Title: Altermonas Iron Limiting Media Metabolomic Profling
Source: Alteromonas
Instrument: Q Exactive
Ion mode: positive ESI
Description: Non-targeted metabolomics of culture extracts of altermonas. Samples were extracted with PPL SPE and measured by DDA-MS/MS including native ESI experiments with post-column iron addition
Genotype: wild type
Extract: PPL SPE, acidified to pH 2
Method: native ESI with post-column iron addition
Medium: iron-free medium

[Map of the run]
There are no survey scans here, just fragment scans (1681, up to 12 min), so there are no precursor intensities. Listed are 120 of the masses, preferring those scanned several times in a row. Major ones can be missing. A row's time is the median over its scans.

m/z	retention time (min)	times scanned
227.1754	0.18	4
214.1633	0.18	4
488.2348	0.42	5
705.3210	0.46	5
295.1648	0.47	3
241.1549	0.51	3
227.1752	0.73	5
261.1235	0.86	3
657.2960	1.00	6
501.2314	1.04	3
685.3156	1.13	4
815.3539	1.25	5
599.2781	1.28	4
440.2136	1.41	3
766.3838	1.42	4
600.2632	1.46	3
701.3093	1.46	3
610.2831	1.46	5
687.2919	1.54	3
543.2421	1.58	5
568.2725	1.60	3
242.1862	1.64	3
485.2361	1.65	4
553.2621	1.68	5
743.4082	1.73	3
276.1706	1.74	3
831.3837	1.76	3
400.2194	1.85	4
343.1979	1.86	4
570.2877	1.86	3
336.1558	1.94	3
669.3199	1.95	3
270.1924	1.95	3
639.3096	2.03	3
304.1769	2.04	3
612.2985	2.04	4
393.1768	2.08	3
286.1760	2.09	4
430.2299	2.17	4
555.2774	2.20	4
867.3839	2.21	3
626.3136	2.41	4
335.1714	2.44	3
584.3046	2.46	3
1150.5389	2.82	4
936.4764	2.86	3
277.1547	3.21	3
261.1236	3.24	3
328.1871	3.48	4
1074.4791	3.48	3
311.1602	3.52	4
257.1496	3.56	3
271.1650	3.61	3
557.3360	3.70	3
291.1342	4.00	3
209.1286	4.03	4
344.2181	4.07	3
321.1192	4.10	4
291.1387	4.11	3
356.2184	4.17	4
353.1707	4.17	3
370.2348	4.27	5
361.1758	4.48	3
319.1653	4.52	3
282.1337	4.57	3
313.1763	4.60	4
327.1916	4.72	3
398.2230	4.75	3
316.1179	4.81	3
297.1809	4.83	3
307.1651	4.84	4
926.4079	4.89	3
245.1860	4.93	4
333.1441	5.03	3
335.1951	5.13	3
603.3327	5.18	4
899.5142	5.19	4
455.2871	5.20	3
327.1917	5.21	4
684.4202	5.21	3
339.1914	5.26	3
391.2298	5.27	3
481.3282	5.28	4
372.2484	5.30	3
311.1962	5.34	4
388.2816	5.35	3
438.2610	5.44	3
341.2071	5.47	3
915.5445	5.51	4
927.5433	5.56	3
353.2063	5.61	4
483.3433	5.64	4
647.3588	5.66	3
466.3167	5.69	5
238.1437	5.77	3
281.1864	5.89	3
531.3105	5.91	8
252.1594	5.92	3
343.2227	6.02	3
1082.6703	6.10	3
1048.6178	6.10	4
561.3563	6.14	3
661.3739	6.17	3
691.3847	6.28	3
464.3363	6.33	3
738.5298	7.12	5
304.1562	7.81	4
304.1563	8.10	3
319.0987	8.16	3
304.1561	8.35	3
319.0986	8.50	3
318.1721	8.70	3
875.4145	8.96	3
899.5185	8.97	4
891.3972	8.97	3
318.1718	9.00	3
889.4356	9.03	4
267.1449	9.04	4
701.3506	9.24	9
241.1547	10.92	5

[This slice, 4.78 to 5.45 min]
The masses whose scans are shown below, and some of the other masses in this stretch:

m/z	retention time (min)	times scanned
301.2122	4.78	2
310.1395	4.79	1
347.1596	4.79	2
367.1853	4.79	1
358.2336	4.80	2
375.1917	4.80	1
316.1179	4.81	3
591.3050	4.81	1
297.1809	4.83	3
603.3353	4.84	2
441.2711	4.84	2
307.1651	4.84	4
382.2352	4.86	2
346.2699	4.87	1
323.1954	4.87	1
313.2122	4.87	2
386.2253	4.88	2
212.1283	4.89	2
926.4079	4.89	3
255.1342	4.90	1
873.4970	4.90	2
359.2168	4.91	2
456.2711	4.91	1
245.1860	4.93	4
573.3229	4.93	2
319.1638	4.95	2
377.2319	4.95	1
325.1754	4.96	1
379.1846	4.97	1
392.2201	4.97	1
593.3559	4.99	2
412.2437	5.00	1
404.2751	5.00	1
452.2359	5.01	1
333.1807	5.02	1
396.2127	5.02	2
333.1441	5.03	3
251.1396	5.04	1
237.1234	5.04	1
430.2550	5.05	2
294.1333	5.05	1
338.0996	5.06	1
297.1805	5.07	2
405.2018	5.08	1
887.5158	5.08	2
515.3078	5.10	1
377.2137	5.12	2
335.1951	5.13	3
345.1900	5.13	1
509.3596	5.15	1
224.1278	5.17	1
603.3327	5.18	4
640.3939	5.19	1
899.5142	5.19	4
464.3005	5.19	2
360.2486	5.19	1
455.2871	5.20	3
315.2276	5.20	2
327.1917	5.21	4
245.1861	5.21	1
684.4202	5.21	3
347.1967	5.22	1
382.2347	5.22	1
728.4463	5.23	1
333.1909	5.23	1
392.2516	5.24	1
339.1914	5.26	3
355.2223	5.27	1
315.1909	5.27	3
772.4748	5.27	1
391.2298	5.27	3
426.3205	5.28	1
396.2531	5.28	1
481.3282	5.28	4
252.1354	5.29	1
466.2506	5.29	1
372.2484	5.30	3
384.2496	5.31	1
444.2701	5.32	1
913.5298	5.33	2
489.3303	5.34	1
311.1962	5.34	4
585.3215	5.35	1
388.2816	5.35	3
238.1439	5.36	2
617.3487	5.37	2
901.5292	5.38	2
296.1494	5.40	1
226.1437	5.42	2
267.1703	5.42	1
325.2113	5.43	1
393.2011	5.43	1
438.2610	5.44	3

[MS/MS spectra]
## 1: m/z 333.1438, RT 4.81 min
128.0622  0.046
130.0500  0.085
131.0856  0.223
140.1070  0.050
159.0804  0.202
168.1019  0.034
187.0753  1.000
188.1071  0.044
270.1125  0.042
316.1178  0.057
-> The ion is C17H21N2O5+. Likely class: Carboxylic acids and derivatives.
Assigned peaks:
316.1178 = C17H18NO5+ (loss of NH3)
270.1125 = C16H16NO3+ (loss of CH5NO2)
188.1071 = C12H14NO+
187.0753 = C12H11O2+
159.0804 = C11H11O+
140.1070 = C8H14NO+
131.0856 = C10H11+
130.0500 = C5H8NO3+

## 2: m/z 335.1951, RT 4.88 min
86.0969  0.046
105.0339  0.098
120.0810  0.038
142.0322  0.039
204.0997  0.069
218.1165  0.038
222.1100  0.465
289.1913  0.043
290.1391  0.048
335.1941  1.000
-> Ion formula probably C16H28N2NaO4+.
Assigned peaks:
335.1941 = precursor
222.1100 = C10H17NNaO3+
204.0997 = C10H15NNaO2+
120.0810 = C8H10N+
105.0339 = C7H5O+
86.0969 = C5H12N+

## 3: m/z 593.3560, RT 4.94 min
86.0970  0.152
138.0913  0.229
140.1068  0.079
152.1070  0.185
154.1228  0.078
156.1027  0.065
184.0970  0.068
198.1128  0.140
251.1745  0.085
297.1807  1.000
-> The ion at 297.1807 would be the monomer if this is a proton-bound dimer. Small ions: 156.1027 C8H14NO2+, 154.1228 C9H16NO+, 86.0970 C5H12N+.

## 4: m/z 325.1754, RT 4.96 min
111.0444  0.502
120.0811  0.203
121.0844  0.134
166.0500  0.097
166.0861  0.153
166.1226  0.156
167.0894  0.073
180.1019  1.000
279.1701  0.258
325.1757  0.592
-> The ion is C16H25N2O5+.
Assigned peaks:
325.1757 = precursor
279.1701 = C15H23N2O3+ (loss of CH2O2)
180.1019 = C10H14NO2+
166.1226 = C10H16NO+
166.0861 = C9H12NO2+
166.0500 = C8H8NO3+
120.0811 = C8H10N+
111.0444 = C6H7O2+

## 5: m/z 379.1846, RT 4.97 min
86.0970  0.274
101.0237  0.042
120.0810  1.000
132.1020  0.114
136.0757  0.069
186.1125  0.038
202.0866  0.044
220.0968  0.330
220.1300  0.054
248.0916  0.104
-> Likely formula C19H26N2O6 ([M+H]+, ion C19H27N2O6+). Likely class: Carboxylic acids and derivatives.
Assigned peaks:
248.0916 = C13H14NO4+
220.0968 = C12H14NO3+
202.0866 = C12H12NO2+
136.0757 = C8H10NO+
132.1020 = C6H14NO2+
120.0810 = C8H10N+
101.0237 = C4H5O3+
86.0970 = C5H12N+

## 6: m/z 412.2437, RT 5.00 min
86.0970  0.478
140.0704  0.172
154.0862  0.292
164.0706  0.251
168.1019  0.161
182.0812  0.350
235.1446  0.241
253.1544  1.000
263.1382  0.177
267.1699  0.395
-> The ion is C20H34N3O6+. Another ion of the same compound would help confirm this.
Assigned peaks:
267.1699 = C14H23N2O3+
263.1382 = C14H19N2O3+
253.1544 = C13H21N2O3+
235.1446 = C13H19N2O2+
182.0812 = C9H12NO3+
168.1019 = C9H14NO2+
164.0706 = C9H10NO2+
154.0862 = C8H12NO2+
140.0704 = C7H10NO2+
86.0970 = C5H12N+

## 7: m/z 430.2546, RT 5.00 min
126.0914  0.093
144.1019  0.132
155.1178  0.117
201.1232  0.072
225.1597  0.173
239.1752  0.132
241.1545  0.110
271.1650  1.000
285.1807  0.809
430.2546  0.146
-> Likely formula C20H35N3O7 ([M+H]+, ion C20H36N3O7+). Likely class: Carboxylic acids and derivatives.
Assigned peaks:
430.2546 = precursor
285.1807 = C14H25N2O4+
271.1650 = C13H23N2O4+
241.1545 = C12H21N2O3+
239.1752 = C13H23N2O2+
225.1597 = C12H21N2O2+
201.1232 = C9H17N2O3+
155.1178 = C8H15N2O+
144.1019 = C7H14NO2+
126.0914 = C7H12NO+

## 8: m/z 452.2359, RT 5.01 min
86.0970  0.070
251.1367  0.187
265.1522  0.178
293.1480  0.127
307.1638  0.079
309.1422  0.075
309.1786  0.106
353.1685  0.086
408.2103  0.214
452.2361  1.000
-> Comes out with scan 7, and together they fit one molecule, C20H35N3O7, as [M+H]+ there and [M+Na]+ here. That would make the ion C20H35N3NaO7+.
Assigned peaks:
452.2361 = precursor
408.2103 = C18H31N3NaO6+ (loss of C2H4O)
353.1685 = C15H26N2NaO6+ (loss of C5H9NO)
309.1786 = C14H26N2NaO4+
309.1422 = C13H22N2NaO5+
265.1522 = C12H22N2NaO3+
251.1367 = C11H20N2NaO3+
86.0970 = C5H12N+

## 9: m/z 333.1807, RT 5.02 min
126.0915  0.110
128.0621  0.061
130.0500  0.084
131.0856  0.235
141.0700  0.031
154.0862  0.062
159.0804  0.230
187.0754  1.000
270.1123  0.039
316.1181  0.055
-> Likely formula C18H24N2O4 ([M+H]+, ion C18H25N2O4+).
Assigned peaks:
187.0754 = C12H11O2+
159.0804 = C11H11O+
154.0862 = C8H12NO2+
131.0856 = C10H11+
130.0500 = C5H8NO3+
126.0915 = C7H12NO+

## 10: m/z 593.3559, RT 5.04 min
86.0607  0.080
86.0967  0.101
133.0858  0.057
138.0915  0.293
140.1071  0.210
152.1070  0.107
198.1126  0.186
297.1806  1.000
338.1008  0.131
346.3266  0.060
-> The ion at 297.1806 would be the monomer if this is a proton-bound dimer. Small ions: 138.0915 C8H12NO+, 86.0967 C5H12N+, 86.0607 C4H8NO+.

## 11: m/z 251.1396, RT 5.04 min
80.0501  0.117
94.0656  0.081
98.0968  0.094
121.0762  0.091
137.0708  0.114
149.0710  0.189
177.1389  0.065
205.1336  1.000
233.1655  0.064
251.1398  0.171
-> Ion formula probably C13H19N2O3+.
Assigned peaks:
251.1398 = precursor
205.1336 = C12H17N2O+ (loss of CH2O2)
177.1389 = C11H17N2+ (loss of C2H2O3)
149.0710 = C8H9N2O+
137.0708 = C7H9N2O+
121.0762 = C7H9N2+
98.0968 = C6H12N+
94.0656 = C6H8N+
80.0501 = C5H6N+

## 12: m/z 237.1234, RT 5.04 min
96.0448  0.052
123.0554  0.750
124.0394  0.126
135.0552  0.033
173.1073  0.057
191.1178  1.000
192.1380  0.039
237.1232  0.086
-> The ion is C12H17N2O3+. Likely class: Carboxylic acids and derivatives.
Assigned peaks:
237.1232 = precursor
191.1178 = C11H15N2O+ (loss of CH2O2)
173.1073 = C11H13N2+ (loss of CH2O2 + H2O)
124.0394 = C6H6NO2+
123.0554 = C6H7N2O+
96.0448 = C5H6NO+

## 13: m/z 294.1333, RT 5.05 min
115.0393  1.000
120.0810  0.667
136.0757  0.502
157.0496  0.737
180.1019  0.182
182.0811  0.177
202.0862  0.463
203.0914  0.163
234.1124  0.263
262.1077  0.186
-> Likely COC(=O)CCC(=O)NC(Cc1ccccc1)C(=O)OC (C15H19NO5, [M+H]+). Likely class: Carboxylic acids and derivatives.
Assigned peaks:
262.1077 = C14H16NO4+ (loss of CH4O)
234.1124 = C13H16NO3+ (loss of C2H4O2)
202.0862 = C12H12NO2+ (loss of C3H8O3)
182.0811 = C9H12NO3+
180.1019 = C10H14NO2+ (*NC(Cc1ccccc1)C(=O)OC)
157.0496 = C7H9O4+
136.0757 = C8H10NO+
120.0810 = C8H10N+ phenylalanine immonium
115.0393 = C5H7O3+ (*C(=O)CCC(=O)OC)
Candidates for C15H19NO5 [M+H]+, with the chance of each:
COC(=O)CCC(=O)NC(Cc1ccccc1)C(=O)OC (0.70)
none of these (0.30)

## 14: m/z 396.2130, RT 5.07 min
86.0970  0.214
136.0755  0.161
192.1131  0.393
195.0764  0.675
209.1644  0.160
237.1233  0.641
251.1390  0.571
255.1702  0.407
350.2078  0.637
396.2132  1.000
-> Comes out with scan 5, and together they fit one molecule, C19H26N2O6, as [M+H]+ there and [M+NH4]+ here. The ion is then C19H30N3O6+.
Assigned peaks:
396.2132 = precursor
350.2078 = C18H28N3O4+ (loss of CH2O2)
255.1702 = C13H23N2O3+
251.1390 = C13H19N2O3+
237.1233 = C12H17N2O3+
209.1644 = C12H21N2O+
195.0764 = C9H11N2O3+
192.1131 = C10H14N3O+
136.0755 = C8H10NO+
86.0970 = C5H12N+

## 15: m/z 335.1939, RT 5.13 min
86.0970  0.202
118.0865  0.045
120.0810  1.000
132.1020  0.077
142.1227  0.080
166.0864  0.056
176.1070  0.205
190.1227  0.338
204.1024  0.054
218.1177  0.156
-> Likely formula C18H26N2O4 ([M+H]+, ion C18H27N2O4+). Likely class: Carboxylic acids and derivatives.
Assigned peaks:
218.1177 = C13H16NO2+
204.1024 = C12H14NO2+
190.1227 = C12H16NO+
176.1070 = C11H14NO+
166.0864 = C9H12NO2+
142.1227 = C8H16NO+
132.1020 = C6H14NO2+
120.0810 = C8H10N+
118.0865 = C5H12NO2+
86.0970 = C5H12N+

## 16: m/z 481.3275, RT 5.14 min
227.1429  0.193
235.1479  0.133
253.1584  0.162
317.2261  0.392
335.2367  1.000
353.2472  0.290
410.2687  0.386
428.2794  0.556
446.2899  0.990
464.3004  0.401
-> [M+NH4]+ of C26H41NO6; best candidate, uncertain: 7-oxo-glycodeoxycholate, CC(CCC(=O)NCC(=O)O)C1CCC2C3C(=O)CC4CC(O)CCC4(C)C3CC(O)C12C. Likely class: Steroids and steroid derivatives.
Assigned peaks:
464.3004 = C26H42NO6+ (loss of NH3)
446.2899 = C26H40NO5+ (loss of H2O + NH3)
428.2794 = C26H38NO4+ (loss of 2 H2O + NH3)
410.2687 = C26H36NO3+
353.2472 = C24H33O2+
335.2367 = C24H31O+
317.2261 = C24H29+
253.1584 = C18H21O+
235.1479 = C18H19+
227.1429 = C16H19O+
Candidates for C26H41NO6 [M+NH4]+, with the chance of each:
7-oxo-glycodeoxycholate, CC(CCC(=O)NCC(=O)O)C1CCC2C3C(=O)CC4CC(O)CCC4(C)C3CC(O)C12C (0.61)
none of these (0.39)

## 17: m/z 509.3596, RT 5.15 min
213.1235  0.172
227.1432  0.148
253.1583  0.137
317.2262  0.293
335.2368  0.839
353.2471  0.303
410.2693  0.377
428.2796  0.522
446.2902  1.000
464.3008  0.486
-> Likely formula C28H45NO6 ([M+NH4]+, ion C28H49N2O6+).
Assigned peaks:
464.3008 = C26H42NO6+ (loss of C2H7N)
446.2902 = C26H40NO5+
428.2796 = C26H38NO4+
410.2693 = C26H36NO3+
253.1583 = C18H21O+
227.1432 = C16H19O+
213.1235 = C10H17N2O3+
Candidates for C28H45NO6 [M+NH4]+, with the chance of each:
CC(CCC(=O)NCCCC(=O)O)C1CCC2C3C(O)CC4CC(O)CCC4(C)C3CC(=O)C12C (in silico) (0.19)
none of these (0.81)

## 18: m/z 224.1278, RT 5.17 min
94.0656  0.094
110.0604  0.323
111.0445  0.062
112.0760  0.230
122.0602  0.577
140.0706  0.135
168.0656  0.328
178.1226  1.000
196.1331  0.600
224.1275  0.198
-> The ion is C12H18NO3+.
Assigned peaks:
224.1275 = precursor
196.1331 = C11H18NO2+ (loss of CO)
178.1226 = C11H16NO+ (loss of CH2O2)
168.0656 = C8H10NO3+ (loss of C4H8)
140.0706 = C7H10NO2+ (loss of C5H8O)
122.0602 = C7H8NO+
112.0760 = C6H10NO+
111.0445 = C6H7O2+
110.0604 = C6H8NO+
94.0656 = C6H8N+

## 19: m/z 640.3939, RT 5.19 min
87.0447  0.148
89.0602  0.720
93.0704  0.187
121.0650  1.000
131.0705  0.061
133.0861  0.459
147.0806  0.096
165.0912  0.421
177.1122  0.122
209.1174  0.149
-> Likely OCCOCCOCCOCCOCCOCCOCCOCCOCCOCCOCCOCCOc1ccccc1 (C30H54O13, [M+NH4]+). Likely class: Phenol ethers.
Assigned peaks:
209.1174 = C12H17O3+ (*CCOCCOCCOc1ccccc1)
177.1122 = C8H17O4+ (*CCOCCOCCOCCO)
165.0912 = C10H13O2+ (*CCOCCOc1ccccc1)
147.0806 = C10H11O+
133.0861 = C6H13O3+ (*CCOCCOCCO)
131.0705 = C6H11O3+
121.0650 = C8H9O+ (*CCOc1ccccc1)
93.0704 = C7H9+
89.0602 = C4H9O2+ (*CCOCCO)
87.0447 = C4H7O2+
Candidates for C30H54O13 [M+NH4]+, with the chance of each:
OCCOCCOCCOCCOCCOCCOCCOCCOCCOCCOCCOCCOc1ccccc1 (0.74)
none of these (0.26)

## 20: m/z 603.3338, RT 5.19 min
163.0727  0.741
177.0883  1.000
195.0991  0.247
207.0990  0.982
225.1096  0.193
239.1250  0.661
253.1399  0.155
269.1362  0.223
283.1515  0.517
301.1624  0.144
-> Ranked ion formulas (unconfirmed): C28H52NaO12+, score 0.15.

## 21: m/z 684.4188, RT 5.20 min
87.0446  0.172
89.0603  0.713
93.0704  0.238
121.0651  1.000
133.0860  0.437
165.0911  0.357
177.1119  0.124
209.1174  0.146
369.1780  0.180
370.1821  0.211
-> The ion is C32H62NO14+. Likely class: Phenol ethers.
Assigned peaks:
370.1821 = C25H24NO2+
369.1780 = C18H27NO7+•
209.1174 = C12H17O3+
177.1119 = C8H17O4+
165.0911 = C10H13O2+
133.0860 = C6H13O3+
121.0651 = C8H9O+
93.0704 = C7H9+
89.0603 = C4H9O2+
87.0446 = C4H7O2+

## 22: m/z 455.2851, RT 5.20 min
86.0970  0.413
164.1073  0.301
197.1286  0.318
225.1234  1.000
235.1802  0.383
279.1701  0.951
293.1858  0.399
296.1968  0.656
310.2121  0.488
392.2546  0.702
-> The ion is C22H39N4O6+.
Assigned peaks:
392.2546 = C21H34N3O4+ (loss of CH5NO2)
310.2121 = C16H28N3O3+
296.1968 = C15H26N3O3+
293.1858 = C16H25N2O3+
279.1701 = C15H23N2O3+
235.1802 = C14H23N2O+
225.1234 = C11H17N2O3+
197.1286 = C10H17N2O2+
164.1073 = C10H14NO+
86.0970 = C5H12N+

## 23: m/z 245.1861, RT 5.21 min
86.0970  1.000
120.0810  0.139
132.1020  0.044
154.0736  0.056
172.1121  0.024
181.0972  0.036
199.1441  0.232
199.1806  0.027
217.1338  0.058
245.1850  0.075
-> Likely formula C12H24N2O3 ([M+H]+, ion C12H25N2O3+). Likely class: Carboxylic acids and derivatives.
Assigned peaks:
245.1850 = precursor
199.1441 = C10H19N2O2+ (loss of C2H6O)
132.1020 = C6H14NO2+
120.0810 = C8H10N+
86.0970 = C5H12N+

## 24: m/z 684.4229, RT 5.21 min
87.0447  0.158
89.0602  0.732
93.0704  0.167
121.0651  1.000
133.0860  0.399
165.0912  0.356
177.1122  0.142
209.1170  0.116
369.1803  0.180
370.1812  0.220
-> Ranked ion formulas (unconfirmed): C36H63NO9P+, score 0.34. Small ions: 121.0651 C8H9O+, 93.0704 C7H9+, 89.0602 C4H9O2+, 87.0447 C4H7O2+.

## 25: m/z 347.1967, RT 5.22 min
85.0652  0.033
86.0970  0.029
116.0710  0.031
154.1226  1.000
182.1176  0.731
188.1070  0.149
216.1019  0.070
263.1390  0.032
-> Likely formula C19H26N2O4 ([M+H]+, ion C19H27N2O4+). Likely class: Carboxylic acids and derivatives.
Assigned peaks:
216.1019 = C13H14NO2+
188.1070 = C12H14NO+
182.1176 = C10H16NO2+
154.1226 = C9H16NO+

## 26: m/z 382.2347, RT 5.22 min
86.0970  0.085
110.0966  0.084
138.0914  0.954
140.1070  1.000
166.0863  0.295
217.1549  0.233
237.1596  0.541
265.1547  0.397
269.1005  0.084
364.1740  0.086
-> Ion formula probably C19H32N3O5+. Another ion of the same compound would help confirm this.
Assigned peaks:
265.1547 = C14H21N2O3+
237.1596 = C13H21N2O2+
217.1549 = C10H21N2O3+
166.0863 = C9H12NO2+
140.1070 = C8H14NO+
138.0914 = C8H12NO+
110.0966 = C7H12N+
86.0970 = C5H12N+

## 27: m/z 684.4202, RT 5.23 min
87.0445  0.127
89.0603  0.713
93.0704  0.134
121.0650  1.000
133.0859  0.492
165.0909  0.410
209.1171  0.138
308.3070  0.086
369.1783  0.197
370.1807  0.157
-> [M+NH4]+ of C32H58O14; best candidate, uncertain: OCCOCCOCCOCCOCCOCCOCCOCCOCCOCCOCCOCCOCCOc1ccccc1. Likely class: Phenol ethers.
Assigned peaks:
370.1807 = C25H24NO2+
369.1783 = C18H27NO7+•
209.1171 = C12H17O3+
165.0909 = C10H13O2+
133.0859 = C6H13O3+
121.0650 = C8H9O+
93.0704 = C7H9+
89.0603 = C4H9O2+
87.0445 = C4H7O2+
Candidates for C32H58O14 [M+NH4]+, with the chance of each:
OCCOCCOCCOCCOCCOCCOCCOCCOCCOCCOCCOCCOCCOc1ccccc1 (0.58)
none of these (0.42)

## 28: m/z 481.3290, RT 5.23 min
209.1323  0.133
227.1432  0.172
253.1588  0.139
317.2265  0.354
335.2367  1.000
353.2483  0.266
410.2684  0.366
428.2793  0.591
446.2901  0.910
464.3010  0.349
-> [M+NH4]+ of C26H41NO6; best candidate, uncertain: 7-oxo-glycodeoxycholate, CC(CCC(=O)NCC(=O)O)C1CCC2C3C(=O)CC4CC(O)CCC4(C)C3CC(O)C12C. Likely class: Steroids and steroid derivatives.
Assigned peaks:
464.3010 = C26H42NO6+ (loss of NH3)
446.2901 = C26H40NO5+ (loss of H2O + NH3)
428.2793 = C26H38NO4+ (loss of 2 H2O + NH3)
410.2684 = C26H36NO3+
353.2483 = C24H33O2+
335.2367 = C24H31O+
317.2265 = C24H29+
253.1588 = C18H21O+
227.1432 = C16H19O+
209.1323 = C16H17+
Candidates for C26H41NO6 [M+NH4]+, with the chance of each:
7-oxo-glycodeoxycholate, CC(CCC(=O)NCC(=O)O)C1CCC2C3C(=O)CC4CC(O)CCC4(C)C3CC(O)C12C (0.61)
none of these (0.39)

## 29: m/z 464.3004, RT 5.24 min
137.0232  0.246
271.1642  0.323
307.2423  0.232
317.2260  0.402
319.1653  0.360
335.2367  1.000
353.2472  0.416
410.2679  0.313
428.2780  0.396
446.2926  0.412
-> Ion formula probably C26H42NO6+.
Assigned peaks:
446.2926 = C26H40NO5+ (loss of H2O)
428.2780 = C26H38NO4+ (loss of 2 H2O)
410.2679 = C26H36NO3+ (loss of 3 H2O)
353.2472 = C24H33O2+
335.2367 = C24H31O+
317.2260 = C24H29+
307.2423 = C23H31+
137.0232 = C7H5O3+

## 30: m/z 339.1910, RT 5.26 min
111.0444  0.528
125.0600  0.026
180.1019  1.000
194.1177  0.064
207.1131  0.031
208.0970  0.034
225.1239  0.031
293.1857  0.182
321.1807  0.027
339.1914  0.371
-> The ion is C17H27N2O5+. Likely class: Carboxylic acids and derivatives.
Assigned peaks:
339.1914 = precursor
293.1857 = C16H25N2O3+ (loss of CH2O2)
194.1177 = C11H16NO2+
180.1019 = C10H14NO2+
111.0444 = C6H7O2+

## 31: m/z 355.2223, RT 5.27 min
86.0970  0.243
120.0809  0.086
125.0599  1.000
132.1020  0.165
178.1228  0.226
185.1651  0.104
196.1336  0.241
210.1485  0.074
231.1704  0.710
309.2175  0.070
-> Likely formula C18H30N2O5 ([M+H]+, ion C18H31N2O5+).
Assigned peaks:
309.2175 = C17H29N2O3+ (loss of CH2O2)
231.1704 = C11H23N2O3+
210.1485 = C12H20NO2+
196.1336 = C11H18NO2+
185.1651 = C10H21N2O+
178.1228 = C11H16NO+
132.1020 = C6H14NO2+
125.0599 = C7H9O2+
120.0809 = C8H10N+
86.0970 = C5H12N+

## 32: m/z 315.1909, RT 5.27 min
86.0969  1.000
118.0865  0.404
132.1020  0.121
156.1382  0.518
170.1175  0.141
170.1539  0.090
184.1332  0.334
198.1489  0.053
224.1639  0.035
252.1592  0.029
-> Likely formula C15H26N2O5 ([M+H]+, ion C15H27N2O5+). Likely class: Carboxylic acids and derivatives.
Assigned peaks:
198.1489 = C11H20NO2+
184.1332 = C10H18NO2+
170.1539 = C10H20NO+
170.1175 = C9H16NO2+
156.1382 = C9H18NO+
132.1020 = C6H14NO2+
118.0865 = C5H12NO2+
86.0969 = C5H12N+

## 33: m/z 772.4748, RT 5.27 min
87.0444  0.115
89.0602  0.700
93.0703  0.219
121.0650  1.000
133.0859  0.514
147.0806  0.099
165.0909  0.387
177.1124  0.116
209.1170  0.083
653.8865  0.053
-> Likely OCCOCCOCCOCCOCCOCCOCCOCCOCCOCCOCCOCCOCCOCCOCCOc1ccccc1 (C36H66O16, [M+NH4]+). Likely class: Phenol ethers.
Assigned peaks:
209.1170 = C12H17O3+ (*CCOCCOCCOc1ccccc1)
177.1124 = C8H17O4+ (*CCOCCOCCOCCO)
165.0909 = C10H13O2+ (*CCOCCOc1ccccc1)
147.0806 = C10H11O+
133.0859 = C6H13O3+ (*CCOCCOCCO)
121.0650 = C8H9O+ (*CCOc1ccccc1)
93.0703 = C7H9+
89.0602 = C4H9O2+ (*CCOCCO)
87.0444 = C4H7O2+
Candidates for C36H66O16 [M+NH4]+, with the chance of each:
OCCOCCOCCOCCOCCOCCOCCOCCOCCOCCOCCOCCOCCOCCOCCOc1ccccc1 (0.72)
none of these (0.28)

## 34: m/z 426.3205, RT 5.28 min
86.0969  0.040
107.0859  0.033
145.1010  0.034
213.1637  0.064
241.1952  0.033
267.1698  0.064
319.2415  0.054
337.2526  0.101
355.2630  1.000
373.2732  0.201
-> C24H40O5, seen as [M+NH4]+. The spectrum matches cholic acid, C1C2C(C(O)CC3CC(O)CCC32C)C2CCC(C(C)CCC(=O)O)C2(C)C1O (MSI level 2).
Assigned peaks:
373.2732 = C24H37O3+ (loss of 2 H2O + NH3)
355.2630 = C24H35O2+
337.2526 = C24H33O+
213.1637 = C16H21+
145.1010 = C11H13+
107.0859 = C8H11+

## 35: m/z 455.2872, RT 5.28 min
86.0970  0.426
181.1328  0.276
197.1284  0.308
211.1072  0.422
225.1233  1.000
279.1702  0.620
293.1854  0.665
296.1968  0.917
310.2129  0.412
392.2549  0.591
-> The ion is C22H39N4O6+.
Assigned peaks:
392.2549 = C21H34N3O4+ (loss of CH5NO2)
310.2129 = C16H28N3O3+
296.1968 = C15H26N3O3+
293.1854 = C16H25N2O3+
279.1702 = C15H23N2O3+
225.1233 = C11H17N2O3+
211.1072 = C10H15N2O3+
197.1284 = C10H17N2O2+
181.1328 = C10H17N2O+
86.0970 = C5H12N+

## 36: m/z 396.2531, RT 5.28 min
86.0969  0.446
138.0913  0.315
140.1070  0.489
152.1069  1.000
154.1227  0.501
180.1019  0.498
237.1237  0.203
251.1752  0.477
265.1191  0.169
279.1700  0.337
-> Ion formula probably C25H34NO3+.
Assigned peaks:
180.1019 = C10H14NO2+
154.1227 = C9H16NO+
152.1069 = C9H14NO+
140.1070 = C8H14NO+
138.0913 = C8H12NO+
86.0969 = C5H12N+

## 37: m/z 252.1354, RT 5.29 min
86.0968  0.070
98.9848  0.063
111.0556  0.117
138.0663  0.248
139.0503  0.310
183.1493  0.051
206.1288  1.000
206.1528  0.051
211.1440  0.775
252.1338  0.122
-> Ion formula probably C12H18N3O3+.
Assigned peaks:
252.1338 = precursor
206.1288 = C11H16N3O+ (loss of CH2O2)
139.0503 = C6H7N2O2+
138.0663 = C6H8N3O+
111.0556 = C5H7N2O+
86.0968 = C5H12N+

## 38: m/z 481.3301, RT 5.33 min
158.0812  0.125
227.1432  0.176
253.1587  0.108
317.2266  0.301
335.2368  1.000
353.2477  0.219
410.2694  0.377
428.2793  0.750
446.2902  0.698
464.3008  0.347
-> [M+NH4]+ of C26H41NO6; best candidate, uncertain: 7-oxo-glycodeoxycholate, CC(CCC(=O)NCC(=O)O)C1CCC2C3C(=O)CC4CC(O)CCC4(C)C3CC(O)C12C.
Assigned peaks:
464.3008 = C26H42NO6+ (loss of NH3)
446.2902 = C26H40NO5+ (loss of H2O + NH3)
428.2793 = C26H38NO4+ (loss of 2 H2O + NH3)
410.2694 = C26H36NO3+
353.2477 = C24H33O2+
335.2368 = C24H31O+
317.2266 = C24H29+
253.1587 = C18H21O+
227.1432 = C16H19O+
158.0812 = C7H12NO3+
Candidates for C26H41NO6 [M+NH4]+, with the chance of each:
7-oxo-glycodeoxycholate, CC(CCC(=O)NCC(=O)O)C1CCC2C3C(=O)CC4CC(O)CCC4(C)C3CC(O)C12C (0.60)
none of these (0.40)

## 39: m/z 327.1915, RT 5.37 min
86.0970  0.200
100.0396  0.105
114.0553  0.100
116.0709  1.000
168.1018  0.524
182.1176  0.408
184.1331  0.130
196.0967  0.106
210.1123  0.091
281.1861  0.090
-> The ion is C16H27N2O5+.
Assigned peaks:
281.1861 = C15H25N2O3+ (loss of CH2O2)
210.1123 = C11H16NO3+
196.0967 = C10H14NO3+
184.1331 = C10H18NO2+
182.1176 = C10H16NO2+
168.1018 = C9H14NO2+
116.0709 = C5H10NO2+
114.0553 = C5H8NO2+
100.0396 = C4H6NO2+
86.0970 = C5H12N+

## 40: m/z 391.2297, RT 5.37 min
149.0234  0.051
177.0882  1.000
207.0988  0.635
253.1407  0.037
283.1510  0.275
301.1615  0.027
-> Neutral formula C15H30N6O6 ([M+H]+); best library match Hexa(methoxymethyl)melamine, SMILES COCN(COC)c1nc(N(COC)COC)nc(N(COC)COC)n1. Compound class: Organonitrogen compounds.
Assigned peaks:
301.1615 = C11H21N6O4+ (loss of C4H10O2)
253.1407 = C9H21N2O6+
177.0882 = C7H9N6+

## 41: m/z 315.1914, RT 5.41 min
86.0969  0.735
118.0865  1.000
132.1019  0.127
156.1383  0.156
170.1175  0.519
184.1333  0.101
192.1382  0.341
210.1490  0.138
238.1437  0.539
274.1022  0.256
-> Likely formula C15H26N2O5 ([M+H]+, ion C15H27N2O5+). A better scan would help confirm this.
Assigned peaks:
238.1437 = C13H20NO3+ (loss of C2H7NO2)
210.1490 = C12H20NO2+
192.1382 = C12H18NO+
184.1333 = C10H18NO2+
170.1175 = C9H16NO2+
156.1383 = C9H18NO+
132.1019 = C6H14NO2+
118.0865 = C5H12NO2+
86.0969 = C5H12N+

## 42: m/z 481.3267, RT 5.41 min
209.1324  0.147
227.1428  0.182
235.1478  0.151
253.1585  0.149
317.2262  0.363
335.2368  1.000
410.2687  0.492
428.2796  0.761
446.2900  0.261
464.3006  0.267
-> [M+NH4]+ of C26H41NO6; best candidate, uncertain: 7-oxo-glycodeoxycholate, CC(CCC(=O)NCC(=O)O)C1CCC2C3C(=O)CC4CC(O)CCC4(C)C3CC(O)C12C. Likely class: Steroids and steroid derivatives.
Assigned peaks:
464.3006 = C26H42NO6+ (loss of NH3)
446.2900 = C26H40NO5+ (loss of H2O + NH3)
428.2796 = C26H38NO4+ (loss of 2 H2O + NH3)
410.2687 = C26H36NO3+
335.2368 = C24H31O+
317.2262 = C24H29+
253.1585 = C18H21O+
235.1478 = C18H19+
227.1428 = C16H19O+
209.1324 = C16H17+
Candidates for C26H41NO6 [M+NH4]+, with the chance of each:
7-oxo-glycodeoxycholate, CC(CCC(=O)NCC(=O)O)C1CCC2C3C(=O)CC4CC(O)CCC4(C)C3CC(O)C12C (0.60)
none of these (0.40)

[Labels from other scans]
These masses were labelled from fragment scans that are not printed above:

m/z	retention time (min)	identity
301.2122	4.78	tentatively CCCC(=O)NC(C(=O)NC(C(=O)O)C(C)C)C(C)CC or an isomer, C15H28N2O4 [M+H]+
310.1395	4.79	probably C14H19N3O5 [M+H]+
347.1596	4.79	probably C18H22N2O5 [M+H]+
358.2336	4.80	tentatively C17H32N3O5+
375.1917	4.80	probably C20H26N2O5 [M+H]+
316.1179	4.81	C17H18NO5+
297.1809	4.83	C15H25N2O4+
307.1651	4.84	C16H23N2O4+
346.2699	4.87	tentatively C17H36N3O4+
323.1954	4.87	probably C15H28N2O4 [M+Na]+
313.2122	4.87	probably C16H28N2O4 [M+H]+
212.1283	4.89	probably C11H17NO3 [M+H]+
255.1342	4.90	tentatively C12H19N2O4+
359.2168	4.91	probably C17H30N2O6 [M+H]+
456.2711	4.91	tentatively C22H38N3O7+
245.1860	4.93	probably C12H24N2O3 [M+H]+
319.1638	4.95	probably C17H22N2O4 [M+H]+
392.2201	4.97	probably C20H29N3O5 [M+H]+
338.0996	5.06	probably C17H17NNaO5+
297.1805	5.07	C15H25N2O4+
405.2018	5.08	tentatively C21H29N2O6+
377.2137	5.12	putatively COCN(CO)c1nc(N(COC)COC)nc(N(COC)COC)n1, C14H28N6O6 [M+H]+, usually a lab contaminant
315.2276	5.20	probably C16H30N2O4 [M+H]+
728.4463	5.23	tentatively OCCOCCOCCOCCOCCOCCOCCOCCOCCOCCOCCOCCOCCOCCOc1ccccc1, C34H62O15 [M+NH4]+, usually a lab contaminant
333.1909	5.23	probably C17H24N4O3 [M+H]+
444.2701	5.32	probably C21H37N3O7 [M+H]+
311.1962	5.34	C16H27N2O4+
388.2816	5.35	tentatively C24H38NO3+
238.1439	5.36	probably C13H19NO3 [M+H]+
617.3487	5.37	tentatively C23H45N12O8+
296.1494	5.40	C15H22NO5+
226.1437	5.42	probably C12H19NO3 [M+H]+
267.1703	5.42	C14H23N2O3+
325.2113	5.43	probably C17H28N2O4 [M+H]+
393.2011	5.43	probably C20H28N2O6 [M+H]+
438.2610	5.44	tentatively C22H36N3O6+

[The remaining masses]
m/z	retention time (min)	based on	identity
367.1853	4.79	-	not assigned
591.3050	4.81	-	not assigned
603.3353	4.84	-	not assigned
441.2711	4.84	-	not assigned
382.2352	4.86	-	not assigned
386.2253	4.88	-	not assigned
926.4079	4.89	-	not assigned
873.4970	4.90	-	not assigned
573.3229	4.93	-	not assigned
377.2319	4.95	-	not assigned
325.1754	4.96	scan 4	C16H25N2O5+
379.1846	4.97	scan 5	probably C19H26N2O6 [M+H]+
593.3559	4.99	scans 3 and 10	not assigned
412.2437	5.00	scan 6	probably C20H34N3O6+
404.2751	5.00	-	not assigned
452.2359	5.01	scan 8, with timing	probably [M+Na]+ of the molecule that gives 430.2550 (C20H35N3O7)
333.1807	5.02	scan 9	probably C18H24N2O4 [M+H]+
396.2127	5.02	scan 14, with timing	probably [M+NH4]+ of the molecule that gives 379.1846 (C19H26N2O6)
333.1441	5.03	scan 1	C17H21N2O5+
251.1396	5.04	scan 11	tentatively C13H19N2O3+
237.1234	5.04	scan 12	C12H17N2O3+
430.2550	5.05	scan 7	probably C20H35N3O7 [M+H]+
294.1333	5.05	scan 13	likely COC(=O)CCC(=O)NC(Cc1ccccc1)C(=O)OC, C15H19NO5 [M+H]+
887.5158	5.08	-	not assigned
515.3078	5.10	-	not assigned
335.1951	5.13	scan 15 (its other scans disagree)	probably C18H26N2O4 [M+H]+
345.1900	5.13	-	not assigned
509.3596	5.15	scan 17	probably C28H45NO6 [M+NH4]+
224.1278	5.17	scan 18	C12H18NO3+
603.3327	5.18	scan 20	not assigned
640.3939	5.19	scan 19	likely OCCOCCOCCOCCOCCOCCOCCOCCOCCOCCOCCOCCOc1ccccc1, C30H54O13 [M+NH4]+, usually a lab contaminant
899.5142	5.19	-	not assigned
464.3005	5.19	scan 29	tentatively C26H42NO6+
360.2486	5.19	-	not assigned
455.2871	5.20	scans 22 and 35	C22H39N4O6+
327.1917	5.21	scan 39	C16H27N2O5+
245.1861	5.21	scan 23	probably C12H24N2O3 [M+H]+
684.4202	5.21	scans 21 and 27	tentatively OCCOCCOCCOCCOCCOCCOCCOCCOCCOCCOCCOCCOCCOc1ccccc1, C32H58O14 [M+NH4]+, usually a lab contaminant
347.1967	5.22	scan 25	probably C19H26N2O4 [M+H]+
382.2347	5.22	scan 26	tentatively C19H32N3O5+
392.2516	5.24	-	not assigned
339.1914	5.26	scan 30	C17H27N2O5+
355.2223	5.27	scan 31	probably C18H30N2O5 [M+H]+
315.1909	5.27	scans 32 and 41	probably C15H26N2O5 [M+H]+
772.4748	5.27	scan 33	likely OCCOCCOCCOCCOCCOCCOCCOCCOCCOCCOCCOCCOCCOCCOCCOc1ccccc1, C36H66O16 [M+NH4]+, usually a lab contaminant
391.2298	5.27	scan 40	putatively Hexa(methoxymethyl)melamine, C15H30N6O6 [M+H]+, usually a lab contaminant
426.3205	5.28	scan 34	putatively cholic acid, C24H40O5 [M+NH4]+
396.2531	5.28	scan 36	tentatively C25H34NO3+
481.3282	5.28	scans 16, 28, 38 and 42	tentatively 7-oxo-glycodeoxycholate, C26H41NO6 [M+NH4]+
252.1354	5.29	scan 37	tentatively C12H18N3O3+
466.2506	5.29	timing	probably [M+Na]+ of the molecule that gives 444.2701 (C21H37N3O7)
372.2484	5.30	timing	probably [M+NH4]+ of the molecule that gives 355.2223 (C18H30N2O5)
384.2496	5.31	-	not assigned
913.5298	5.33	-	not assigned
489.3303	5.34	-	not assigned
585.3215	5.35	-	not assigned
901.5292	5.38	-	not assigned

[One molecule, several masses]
- At 4.97 min, 2 masses probably come from one molecule, C19H26N2O6: 379.1846 [M+H]+ and 396.2127 [M+NH4]+.
- At 5.05 min, 2 masses probably come from one molecule, C20H35N3O7: 430.2550 [M+H]+ and 452.2359 [M+Na]+.
- At 5.27 min, 2 masses probably come from one molecule, C18H30N2O5: 355.2223 [M+H]+ and 372.2484 [M+NH4]+.
- At 5.32 min, 2 masses probably come from one molecule, C21H37N3O7: 444.2701 [M+H]+ and 466.2506 [M+Na]+.